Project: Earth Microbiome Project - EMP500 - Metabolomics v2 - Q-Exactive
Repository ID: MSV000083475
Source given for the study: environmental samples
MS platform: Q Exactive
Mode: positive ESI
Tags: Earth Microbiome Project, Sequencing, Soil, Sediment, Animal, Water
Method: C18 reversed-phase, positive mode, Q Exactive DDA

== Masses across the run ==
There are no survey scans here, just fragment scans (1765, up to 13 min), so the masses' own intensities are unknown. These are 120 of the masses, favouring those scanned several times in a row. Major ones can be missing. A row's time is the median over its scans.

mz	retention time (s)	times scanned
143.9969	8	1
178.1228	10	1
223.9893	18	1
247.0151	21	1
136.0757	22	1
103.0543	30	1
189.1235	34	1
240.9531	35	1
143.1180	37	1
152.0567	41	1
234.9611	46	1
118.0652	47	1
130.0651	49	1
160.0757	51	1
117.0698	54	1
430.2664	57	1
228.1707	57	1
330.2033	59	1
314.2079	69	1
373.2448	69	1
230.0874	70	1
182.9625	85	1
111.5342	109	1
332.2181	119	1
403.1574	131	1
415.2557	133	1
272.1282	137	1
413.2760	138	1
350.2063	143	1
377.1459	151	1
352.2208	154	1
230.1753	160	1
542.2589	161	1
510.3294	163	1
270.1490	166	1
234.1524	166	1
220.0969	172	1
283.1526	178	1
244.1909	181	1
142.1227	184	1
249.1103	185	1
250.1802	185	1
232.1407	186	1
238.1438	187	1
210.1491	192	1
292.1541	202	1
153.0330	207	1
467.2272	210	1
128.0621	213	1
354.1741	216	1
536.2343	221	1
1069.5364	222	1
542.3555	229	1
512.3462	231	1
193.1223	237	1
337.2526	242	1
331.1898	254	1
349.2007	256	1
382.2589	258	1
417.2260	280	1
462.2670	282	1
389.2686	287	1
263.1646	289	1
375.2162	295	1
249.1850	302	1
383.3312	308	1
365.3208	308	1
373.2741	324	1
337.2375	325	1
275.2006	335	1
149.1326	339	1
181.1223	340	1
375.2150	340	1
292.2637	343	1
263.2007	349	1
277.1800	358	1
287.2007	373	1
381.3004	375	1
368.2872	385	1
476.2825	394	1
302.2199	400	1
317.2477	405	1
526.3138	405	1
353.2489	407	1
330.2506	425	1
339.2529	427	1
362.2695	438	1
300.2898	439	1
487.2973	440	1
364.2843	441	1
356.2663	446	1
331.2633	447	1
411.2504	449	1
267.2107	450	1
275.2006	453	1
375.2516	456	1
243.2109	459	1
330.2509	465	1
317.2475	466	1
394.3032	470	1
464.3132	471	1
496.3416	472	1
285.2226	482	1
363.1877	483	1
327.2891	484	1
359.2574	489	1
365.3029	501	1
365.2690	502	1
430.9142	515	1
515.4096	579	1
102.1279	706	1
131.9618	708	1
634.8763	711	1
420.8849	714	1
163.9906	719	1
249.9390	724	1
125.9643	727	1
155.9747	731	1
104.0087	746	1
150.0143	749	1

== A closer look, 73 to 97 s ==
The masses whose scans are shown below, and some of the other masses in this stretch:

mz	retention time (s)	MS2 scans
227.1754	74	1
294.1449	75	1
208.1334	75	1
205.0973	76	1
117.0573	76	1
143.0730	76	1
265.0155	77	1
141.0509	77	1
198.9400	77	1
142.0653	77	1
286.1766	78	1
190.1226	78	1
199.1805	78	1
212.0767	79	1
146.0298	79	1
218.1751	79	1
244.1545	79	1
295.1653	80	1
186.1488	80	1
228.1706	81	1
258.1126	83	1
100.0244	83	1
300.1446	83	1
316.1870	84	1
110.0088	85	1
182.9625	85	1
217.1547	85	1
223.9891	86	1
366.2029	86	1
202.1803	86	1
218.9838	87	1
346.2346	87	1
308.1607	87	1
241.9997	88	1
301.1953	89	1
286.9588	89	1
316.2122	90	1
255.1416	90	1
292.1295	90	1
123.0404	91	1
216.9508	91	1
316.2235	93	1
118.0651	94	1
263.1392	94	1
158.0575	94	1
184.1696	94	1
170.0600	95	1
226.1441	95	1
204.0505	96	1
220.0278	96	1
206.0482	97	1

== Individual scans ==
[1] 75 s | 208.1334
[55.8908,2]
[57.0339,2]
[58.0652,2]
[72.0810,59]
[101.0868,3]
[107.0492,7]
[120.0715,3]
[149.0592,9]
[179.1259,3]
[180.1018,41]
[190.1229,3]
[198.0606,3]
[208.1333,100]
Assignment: The ion is C12H18NO2+. Estimated probability 0.99.
Fragment ions:
  72.0810 C4H10N+
  107.0492 C7H7O+
  149.0592 C9H9O2+ loss of C3H9N
  180.1018 C10H14NO2+ loss of C2H4
  190.1229 C12H16NO+ loss of H2O
  208.1333 C12H18NO2+ precursor

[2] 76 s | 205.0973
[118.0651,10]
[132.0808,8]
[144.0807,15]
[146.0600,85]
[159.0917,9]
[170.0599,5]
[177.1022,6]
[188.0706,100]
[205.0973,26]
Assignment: Neutral formula C11H12N2O2 ([M+H]+); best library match Tryptophan, SMILES NC(Cc1c[nH]c2ccccc12)C(=O)O. The isomer O=C(O)CNCc1c[nH]c2ccccc12 fits about as well.
Fragment ions:
  118.0651 C8H8N+ loss of C3H5NO2
  132.0808 C9H10N+ loss of C2H3NO2
  144.0807 C10H10N+ loss of CH3NO2
  146.0600 C9H8NO+ loss of C2H5NO
  159.0917 C10H11N2+ loss of CH2O2
  170.0599 C11H8NO+ loss of H2O + NH3
  188.0706 C11H10NO2+ loss of NH3
  205.0973 C11H13N2O2+ precursor

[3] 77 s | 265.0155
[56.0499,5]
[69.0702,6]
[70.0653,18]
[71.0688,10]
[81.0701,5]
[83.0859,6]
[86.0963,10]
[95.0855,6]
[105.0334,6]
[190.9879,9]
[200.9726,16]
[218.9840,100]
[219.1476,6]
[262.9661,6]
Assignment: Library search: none. Formula: undetermined.

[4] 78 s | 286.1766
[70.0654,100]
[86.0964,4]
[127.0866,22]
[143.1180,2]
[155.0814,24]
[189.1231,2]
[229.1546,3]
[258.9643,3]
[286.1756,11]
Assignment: Likely formula C13H23N3O4 ([M+H]+, ion C13H24N3O4+). Estimated probability 0.98.
Fragment ions:
  70.0654 C4H8N+
  127.0866 C6H11N2O+
  155.0814 C7H11N2O2+
  286.1756 C13H24N3O4+ precursor
Structure candidates for C13H23N3O4 [M+H]+, most likely first:
  16% Gly-Pro-Ile, CCC(C)C(NC(=O)C1CCCN1C(=O)CN)C(=O)O
  10% Gly-Pro-Leu, CC(C)CC(NC(=O)C1CCCN1C(=O)CN)C(=O)O
  74% none of these

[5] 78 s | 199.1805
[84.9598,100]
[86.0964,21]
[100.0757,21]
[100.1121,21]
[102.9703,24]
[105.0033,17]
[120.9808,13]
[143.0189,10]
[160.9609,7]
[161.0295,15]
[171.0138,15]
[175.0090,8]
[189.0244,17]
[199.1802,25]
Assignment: The ion is C11H23N2O+. This scan alone may not settle the call. Much of the strong signal is not assigned to this ion.

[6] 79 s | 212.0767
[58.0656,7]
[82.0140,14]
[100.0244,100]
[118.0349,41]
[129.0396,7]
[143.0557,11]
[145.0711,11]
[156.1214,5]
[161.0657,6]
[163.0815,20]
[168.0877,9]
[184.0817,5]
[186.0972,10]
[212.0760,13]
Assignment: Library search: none. Formula: undetermined. Low-mass fragments fit 168.0877 C6H10N5O+.

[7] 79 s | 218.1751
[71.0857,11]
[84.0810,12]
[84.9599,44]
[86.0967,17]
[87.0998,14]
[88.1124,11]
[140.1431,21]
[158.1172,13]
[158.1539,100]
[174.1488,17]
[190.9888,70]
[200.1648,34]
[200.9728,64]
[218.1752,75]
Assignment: Likely formula C11H23NO3 ([M+H]+, ion C11H24NO3+). Estimated probability 0.74. Class: Carboxylic acids and derivatives.
Fragment ions:
  71.0857 C5H11+
  84.0810 C5H10N+
  86.0967 C5H12N+
  88.1124 C5H14N+
  140.1431 C9H18N+ loss of C2H6O3
  158.1172 C8H16NO2+ loss of C3H8O
  158.1539 C9H20NO+ loss of C2H4O2
  174.1488 C9H20NO2+ loss of C2H4O
  200.1648 C11H22NO2+ loss of H2O
  218.1752 C11H24NO3+ precursor

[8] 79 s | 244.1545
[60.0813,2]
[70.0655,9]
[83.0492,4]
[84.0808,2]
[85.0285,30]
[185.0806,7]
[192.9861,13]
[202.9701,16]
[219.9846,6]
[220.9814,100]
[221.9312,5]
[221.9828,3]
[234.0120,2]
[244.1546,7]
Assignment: The ion is C12H22NO4+. This scan alone may not settle the call. Much of the strong signal is not assigned to this ion.

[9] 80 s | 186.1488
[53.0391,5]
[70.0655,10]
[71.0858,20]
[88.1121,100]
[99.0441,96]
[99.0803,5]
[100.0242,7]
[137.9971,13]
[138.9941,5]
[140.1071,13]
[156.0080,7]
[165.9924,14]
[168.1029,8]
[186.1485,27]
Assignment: Likely formula C10H19NO2 ([M+H]+, ion C10H20NO2+). Estimated probability 0.87.
Fragment ions:
  53.0391 C4H5+
  70.0655 C4H8N+
  71.0858 C5H11+
  88.1121 C5H14N+ loss of C5H6O2
  99.0441 C5H7O2+ loss of C5H13N
  99.0803 C6H11O+ loss of C4H9NO
  140.1071 C8H14NO+ loss of C2H6O
  186.1485 C10H20NO2+ precursor
Structure candidates for C10H19NO2 [M+H]+, most likely first:
  24% N-(2-methylbutyl)-4-oxopentanamide, CCC(C)CNC(=O)CCC(C)=O
  5% 4-oxo-N-pentylpentanamide, CCCCCNC(=O)CCC(C)=O
  71% none of these

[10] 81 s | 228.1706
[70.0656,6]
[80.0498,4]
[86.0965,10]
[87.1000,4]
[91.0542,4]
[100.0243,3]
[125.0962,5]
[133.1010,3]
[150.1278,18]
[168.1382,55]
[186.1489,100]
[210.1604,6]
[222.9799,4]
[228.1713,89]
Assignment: Tentative composition C11H22N3O2+. Estimated probability 0.73.
Fragment ions:
  70.0656 C4H8N+
  86.0965 C5H12N+
  125.0962 C8H13O+
  150.1278 C10H16N+ loss of CH6N2O2
  168.1382 C10H18NO+ loss of CH4N2O
  186.1489 C10H20NO2+ loss of CH2N2
  210.1604 C11H20N3O+ loss of H2O
  228.1713 C11H22N3O2+ precursor

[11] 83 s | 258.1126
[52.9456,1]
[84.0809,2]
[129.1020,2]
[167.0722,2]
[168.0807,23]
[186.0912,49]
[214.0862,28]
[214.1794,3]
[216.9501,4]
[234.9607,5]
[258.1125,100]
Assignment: Likely formula C15H15NO3 ([M+H]+, ion C15H16NO3+). Estimated probability 0.89. Class: Pyridines and derivatives.
Fragment ions:
  168.0807 C12H10N+ loss of C3H6O3
  186.0912 C12H12NO+ loss of C3H4O2
  214.0862 C13H12NO2+ loss of C2H4O
  258.1125 C15H16NO3+ precursor
Structure candidates for C15H15NO3 [M+H]+, most likely first:
  13% O=C(OCCO)c1ccc(Cc2ccccc2)cn1 (in silico)
  87% none of these

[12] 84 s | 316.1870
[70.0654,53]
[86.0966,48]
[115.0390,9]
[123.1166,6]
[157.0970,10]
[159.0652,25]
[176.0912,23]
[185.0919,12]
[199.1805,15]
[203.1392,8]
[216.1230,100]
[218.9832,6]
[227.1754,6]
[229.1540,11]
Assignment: Likely formula C14H25N3O5 ([M+H]+, ion C14H26N3O5+). Estimated probability 0.97.
Fragment ions:
  70.0654 C4H8N+
  86.0966 C5H12N+
  115.0390 C5H7O3+
  123.1166 C9H15+
  157.0970 C7H13N2O2+
  159.0652 C7H11O4+
  176.0912 C7H14NO4+
  185.0919 C8H13N2O3+
  199.1805 C11H23N2O+
  203.1392 C9H19N2O3+
  216.1230 C10H18NO4+
  227.1754 C12H23N2O2+ loss of C2H3NO3
  229.1540 C11H21N2O3+ loss of C3H5NO2
Structure candidates for C14H25N3O5 [M+H]+, most likely first:
  7% Ser-Pro-Ile, CCC(C)C(NC(=O)C1CCCN1C(=O)C(N)CO)C(=O)O
  5% Ser-Pro-Leu, CC(C)CC(NC(=O)C1CCCN1C(=O)C(N)CO)C(=O)O
  88% none of these

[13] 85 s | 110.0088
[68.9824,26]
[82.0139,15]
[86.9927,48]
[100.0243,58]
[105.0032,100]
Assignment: Reads as magnesium adduct ion (MgC3H4NO2+). Estimated probability 0.97.

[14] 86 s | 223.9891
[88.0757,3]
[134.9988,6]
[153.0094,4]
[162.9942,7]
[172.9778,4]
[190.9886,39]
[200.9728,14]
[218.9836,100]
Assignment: Likely metal adduct ion. Estimated probability 0.58.

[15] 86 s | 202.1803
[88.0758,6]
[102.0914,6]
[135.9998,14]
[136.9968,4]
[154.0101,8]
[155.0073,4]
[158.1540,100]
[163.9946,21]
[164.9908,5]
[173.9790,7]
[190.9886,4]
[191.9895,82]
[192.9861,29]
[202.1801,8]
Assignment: Likely formula C11H23NO2 ([M+H]+, ion C11H24NO2+). Much of the strong signal is not assigned to this ion.

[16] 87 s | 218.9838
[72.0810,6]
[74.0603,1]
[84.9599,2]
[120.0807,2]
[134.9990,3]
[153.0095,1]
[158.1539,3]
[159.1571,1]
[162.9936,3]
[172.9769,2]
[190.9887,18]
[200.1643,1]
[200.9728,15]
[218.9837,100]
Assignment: Tentative composition C7H4N2NaO3S+. This spectrum alone may not be enough to confirm it. Estimated probability 0.69.
Fragment ions:
  134.9990 C4H4N2NaS+ loss of C3O3
  162.9936 C5H4N2NaOS+ loss of C2O2
  190.9887 C6H4N2NaO2S+ loss of CO
  218.9837 C7H4N2NaO3S+ precursor

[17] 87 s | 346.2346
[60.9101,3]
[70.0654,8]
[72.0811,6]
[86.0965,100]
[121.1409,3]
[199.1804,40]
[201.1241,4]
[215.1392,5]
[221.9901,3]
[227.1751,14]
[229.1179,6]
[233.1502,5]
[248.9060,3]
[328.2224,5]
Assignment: Tentatively Leu-Leu-Thr, CC(C)CC(N)C(=O)NC(CC(C)C)C(=O)NC(C(=O)O)C(C)O or a related isomer (C16H31N3O5, [M+H]+). Estimated probability 0.50.
Fragment ions:
  70.0654 C4H8N+
  72.0811 C4H10N+
  86.0965 C5H12N+
  199.1804 C11H23N2O+
  215.1392 C10H19N2O3+
  227.1751 C12H23N2O2+
  229.1179 C10H17N2O4+
  233.1502 C10H21N2O4+
  328.2224 C16H30N3O4+ loss of H2O

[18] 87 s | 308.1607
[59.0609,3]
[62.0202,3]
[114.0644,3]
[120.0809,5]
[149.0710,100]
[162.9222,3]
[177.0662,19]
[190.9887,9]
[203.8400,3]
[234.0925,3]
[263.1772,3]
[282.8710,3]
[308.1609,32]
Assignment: Tentative composition C15H22N3O4+. Estimated probability 0.64. Class: Carboxylic acids and derivatives.
Fragment ions:
  120.0809 C8H10N+
  149.0710 C8H9N2O+
  177.0662 C9H9N2O2+
  308.1609 C15H22N3O4+ precursor

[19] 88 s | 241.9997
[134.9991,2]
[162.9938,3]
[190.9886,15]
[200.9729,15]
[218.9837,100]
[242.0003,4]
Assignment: Likely inorganic or metal-containing ion. Estimated probability 0.80.

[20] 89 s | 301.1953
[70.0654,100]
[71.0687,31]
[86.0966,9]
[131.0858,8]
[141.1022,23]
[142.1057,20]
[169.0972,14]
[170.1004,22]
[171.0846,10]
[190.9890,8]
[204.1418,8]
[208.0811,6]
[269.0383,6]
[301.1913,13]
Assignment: Likely formula C14H25N3O4 ([M+H]+, ion C14H26N3O4+). What was isolated is the M+1 isotope of that ion. Estimated probability 0.80.

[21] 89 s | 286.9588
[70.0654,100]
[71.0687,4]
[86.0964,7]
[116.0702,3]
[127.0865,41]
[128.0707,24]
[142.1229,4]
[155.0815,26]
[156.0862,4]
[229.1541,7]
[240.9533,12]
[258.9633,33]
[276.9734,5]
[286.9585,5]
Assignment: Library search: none. Formula: undetermined. Mass differences fit CO to 258.9633, CH2O2 to 240.9533. Low-mass fragments fit 86.0964 C5H12N+, 70.0654 C4H8N+.

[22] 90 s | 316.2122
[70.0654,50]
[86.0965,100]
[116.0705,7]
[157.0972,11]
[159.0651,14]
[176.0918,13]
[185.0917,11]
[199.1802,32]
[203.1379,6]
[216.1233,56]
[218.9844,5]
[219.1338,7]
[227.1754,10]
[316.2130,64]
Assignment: Tentatively COC(=O)CCC(=O)OCCN1C(C)(C)CC(O)CC1(C)C (C16H29NO5, [M+H]+). Estimated probability 0.56.
Fragment ions:
  70.0654 C4H8N+
  86.0965 C5H12N+
  116.0705 C5H10NO2+
  159.0651 C7H11O4+
  176.0918 C7H14NO4+
  216.1233 C10H18NO4+
  316.2130 C16H30NO5+ precursor
Structure candidates for C16H29NO5 [M+H]+, most likely first:
  56% COC(=O)CCC(=O)OCCN1C(C)(C)CC(O)CC1(C)C
  4% C=C(CC(=O)OC)OOCCN1C(C)(C)CC(O)CC1(C)C
  40% none of these

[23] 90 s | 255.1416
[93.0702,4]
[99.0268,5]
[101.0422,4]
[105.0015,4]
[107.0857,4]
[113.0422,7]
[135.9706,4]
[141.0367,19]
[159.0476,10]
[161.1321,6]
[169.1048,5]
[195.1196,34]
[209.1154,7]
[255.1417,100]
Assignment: Tentative composition C14H23O2S+. Estimated probability 0.74.
Fragment ions:
  93.0702 C7H9+
  99.0268 C5H7S+
  101.0422 C5H9S+
  107.0857 C8H11+
  113.0422 C6H9S+
  141.0367 C7H9OS+
  159.0476 C7H11O2S+ loss of C7H12
  161.1321 C12H17+ loss of C2H6O2S
  169.1048 C10H17S+ loss of C4H6O2
  195.1196 C12H19S+ loss of C2H4O2
  255.1417 C14H23O2S+ precursor

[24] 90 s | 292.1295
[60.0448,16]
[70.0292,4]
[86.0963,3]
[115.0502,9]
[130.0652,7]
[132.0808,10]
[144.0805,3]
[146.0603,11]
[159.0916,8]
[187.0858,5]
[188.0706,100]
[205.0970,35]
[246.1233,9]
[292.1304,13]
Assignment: [M+H]+ of C14H17N3O4; probably NC(CO)C(=O)NC(Cc1c[nH]c2ccccc12)C(=O)O or a near isomer. Estimated probability 0.74. Class: Carboxylic acids and derivatives.
Fragment ions:
  60.0448 C2H6NO+
  70.0292 C3H4NO+
  115.0502 C4H7N2O2+
  130.0652 C9H8N+
  132.0808 C9H10N+
  146.0603 C9H8NO+
  159.0916 C10H11N2+
  187.0858 C11H11N2O+
  188.0706 C11H10NO2+
  205.0970 C11H13N2O2+ loss of C3H5NO2
  246.1233 C13H16N3O2+ loss of CH2O2
  292.1304 C14H18N3O4+ precursor

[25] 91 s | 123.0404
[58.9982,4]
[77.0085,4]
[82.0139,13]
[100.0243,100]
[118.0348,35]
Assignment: Reads as magnesium adduct ion (MgC4H7N2O+). Estimated probability 0.89.

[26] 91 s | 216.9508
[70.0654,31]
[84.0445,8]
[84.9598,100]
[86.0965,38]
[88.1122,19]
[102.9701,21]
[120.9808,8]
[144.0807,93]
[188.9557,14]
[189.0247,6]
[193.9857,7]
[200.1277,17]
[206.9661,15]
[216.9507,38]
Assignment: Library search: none. Formula: undetermined. Mass differences fit CO to 188.9557.

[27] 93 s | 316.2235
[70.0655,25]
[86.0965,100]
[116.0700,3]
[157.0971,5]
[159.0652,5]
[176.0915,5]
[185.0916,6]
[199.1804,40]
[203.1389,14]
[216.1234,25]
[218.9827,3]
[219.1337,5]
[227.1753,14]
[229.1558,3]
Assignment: Likely formula C15H29N3O4 ([M+H]+, ion C15H30N3O4+). Estimated probability 0.96. Class: Polypeptides.
Fragment ions:
  70.0655 C4H8N+
  86.0965 C5H12N+
  157.0971 C7H13N2O2+
  159.0652 C7H11O4+
  176.0915 C7H14NO4+
  185.0916 C8H13N2O3+
  199.1804 C11H23N2O+
  203.1389 C9H19N2O3+
  216.1234 C10H18NO4+
  219.1337 C9H19N2O4+ loss of C6H11N
  227.1753 C12H23N2O2+ loss of C3H7NO2
Structure candidates for C15H29N3O4 [M+H]+, most likely first:
  8% Ile-Ile-Ala, CCC(C)C(N)C(=O)NC(C(=O)NC(C)C(=O)O)C(C)CC
  6% Leu-Leu-Ala, CC(C)CC(N)C(=O)NC(CC(C)C)C(=O)NC(C)C(=O)O
  6% Ile-Leu-Ala, CCC(C)C(N)C(=O)NC(CC(C)C)C(=O)NC(C)C(=O)O
  5% Leu-Ile-Ala, CCC(C)C(NC(=O)C(N)CC(C)C)C(=O)NC(C)C(=O)O
  75% none of these

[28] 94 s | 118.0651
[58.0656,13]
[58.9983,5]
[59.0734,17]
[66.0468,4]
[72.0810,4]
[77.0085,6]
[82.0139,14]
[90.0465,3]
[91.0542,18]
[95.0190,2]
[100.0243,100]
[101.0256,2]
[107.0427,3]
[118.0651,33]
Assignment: The ion is C8H8N+.

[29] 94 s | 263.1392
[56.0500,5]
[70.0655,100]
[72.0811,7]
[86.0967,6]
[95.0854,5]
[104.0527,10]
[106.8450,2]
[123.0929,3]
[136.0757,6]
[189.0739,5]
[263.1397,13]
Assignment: The ion is C14H19N2O3+. This scan alone may not settle the call. Estimated probability 0.96.
Fragment ions:
  56.0500 C3H6N+
  70.0655 C4H8N+
  72.0811 C4H10N+
  86.0967 C5H12N+
  95.0854 C7H11+
  136.0757 C8H10NO+
  263.1397 C14H19N2O3+ precursor

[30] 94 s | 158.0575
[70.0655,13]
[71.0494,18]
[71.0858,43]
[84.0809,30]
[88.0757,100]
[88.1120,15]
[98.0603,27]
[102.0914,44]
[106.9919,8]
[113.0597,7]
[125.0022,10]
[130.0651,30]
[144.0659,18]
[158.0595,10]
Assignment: The ion is C8H9NNaO+. Another ion of the same compound would help confirm this.

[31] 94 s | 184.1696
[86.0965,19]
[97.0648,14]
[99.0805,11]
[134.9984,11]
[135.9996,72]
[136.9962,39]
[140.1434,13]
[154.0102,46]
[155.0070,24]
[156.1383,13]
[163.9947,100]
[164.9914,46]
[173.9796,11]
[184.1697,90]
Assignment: Tentative composition C11H22NO+. Much of the strong signal is not assigned to this ion.

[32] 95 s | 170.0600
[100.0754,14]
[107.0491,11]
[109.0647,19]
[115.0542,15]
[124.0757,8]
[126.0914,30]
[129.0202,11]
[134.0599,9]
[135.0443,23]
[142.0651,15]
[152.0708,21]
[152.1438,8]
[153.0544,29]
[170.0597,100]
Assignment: Tentative composition C11H8NO+.

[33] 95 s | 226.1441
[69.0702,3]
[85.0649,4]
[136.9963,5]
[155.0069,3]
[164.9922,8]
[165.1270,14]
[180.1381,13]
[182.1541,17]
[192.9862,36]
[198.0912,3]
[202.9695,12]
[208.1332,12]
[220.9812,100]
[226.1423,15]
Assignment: Tentative composition C12H20NO3+. Much of the strong signal is not assigned to this ion.

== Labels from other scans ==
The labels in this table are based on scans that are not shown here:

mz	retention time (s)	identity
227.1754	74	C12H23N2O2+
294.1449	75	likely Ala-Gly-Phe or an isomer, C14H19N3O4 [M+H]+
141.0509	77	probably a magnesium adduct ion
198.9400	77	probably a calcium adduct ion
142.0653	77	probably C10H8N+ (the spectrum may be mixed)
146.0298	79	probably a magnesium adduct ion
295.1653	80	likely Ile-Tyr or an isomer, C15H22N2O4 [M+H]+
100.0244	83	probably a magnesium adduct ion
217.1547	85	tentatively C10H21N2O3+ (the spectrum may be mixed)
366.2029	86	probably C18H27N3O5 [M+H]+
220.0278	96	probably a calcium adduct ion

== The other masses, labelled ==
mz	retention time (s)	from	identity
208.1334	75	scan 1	C12H18NO2+
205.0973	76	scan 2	putatively Tryptophan or an isomer, C11H12N2O2 [M+H]+
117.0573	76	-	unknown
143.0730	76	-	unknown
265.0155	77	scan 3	unknown
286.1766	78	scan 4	probably C13H23N3O4 [M+H]+
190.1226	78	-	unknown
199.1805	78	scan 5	probably C11H23N2O+ (the spectrum may be mixed)
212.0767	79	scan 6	unknown
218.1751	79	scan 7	probably C11H23NO3 [M+H]+
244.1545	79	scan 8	probably C12H22NO4+ (the spectrum may be mixed)
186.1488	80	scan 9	probably C10H19NO2 [M+H]+
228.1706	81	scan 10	tentatively C11H22N3O2+
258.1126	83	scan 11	probably C15H15NO3 [M+H]+
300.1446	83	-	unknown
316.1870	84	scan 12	probably C14H25N3O5 [M+H]+
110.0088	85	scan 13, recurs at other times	probably a magnesium adduct ion (perhaps background, or a peak's tail)
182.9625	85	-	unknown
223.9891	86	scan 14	probably a metal adduct ion
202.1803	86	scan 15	probably C11H23NO2 [M+H]+ (the spectrum may be mixed)
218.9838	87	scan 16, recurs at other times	tentatively C7H4N2NaO3S+ (perhaps background, or a peak's tail)
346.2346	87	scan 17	tentatively Leu-Leu-Thr or an isomer, C16H31N3O5 [M+H]+
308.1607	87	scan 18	tentatively C15H22N3O4+
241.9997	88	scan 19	probably an inorganic or metal-containing ion
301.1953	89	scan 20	perhaps an isotope peak of C14H26N3O4+
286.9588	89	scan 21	unknown
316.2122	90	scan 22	tentatively COC(=O)CCC(=O)OCCN1C(C)(C)CC(O)CC1(C)C, C16H29NO5 [M+H]+, usually a lab contaminant
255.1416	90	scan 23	tentatively C14H23O2S+
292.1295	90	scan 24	likely NC(CO)C(=O)NC(Cc1c[nH]c2ccccc12)C(=O)O or an isomer, C14H17N3O4 [M+H]+
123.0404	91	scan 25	probably a magnesium adduct ion
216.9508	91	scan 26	unknown
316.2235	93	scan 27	probably C15H29N3O4 [M+H]+
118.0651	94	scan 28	probably C8H8N+
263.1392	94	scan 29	probably C14H19N2O3+
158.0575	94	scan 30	probably C8H9NNaO+
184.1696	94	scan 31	tentatively C11H22NO+ (the spectrum may be mixed)
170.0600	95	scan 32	tentatively C11H8NO+
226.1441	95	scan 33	tentatively C12H20NO3+ (the spectrum may be mixed)
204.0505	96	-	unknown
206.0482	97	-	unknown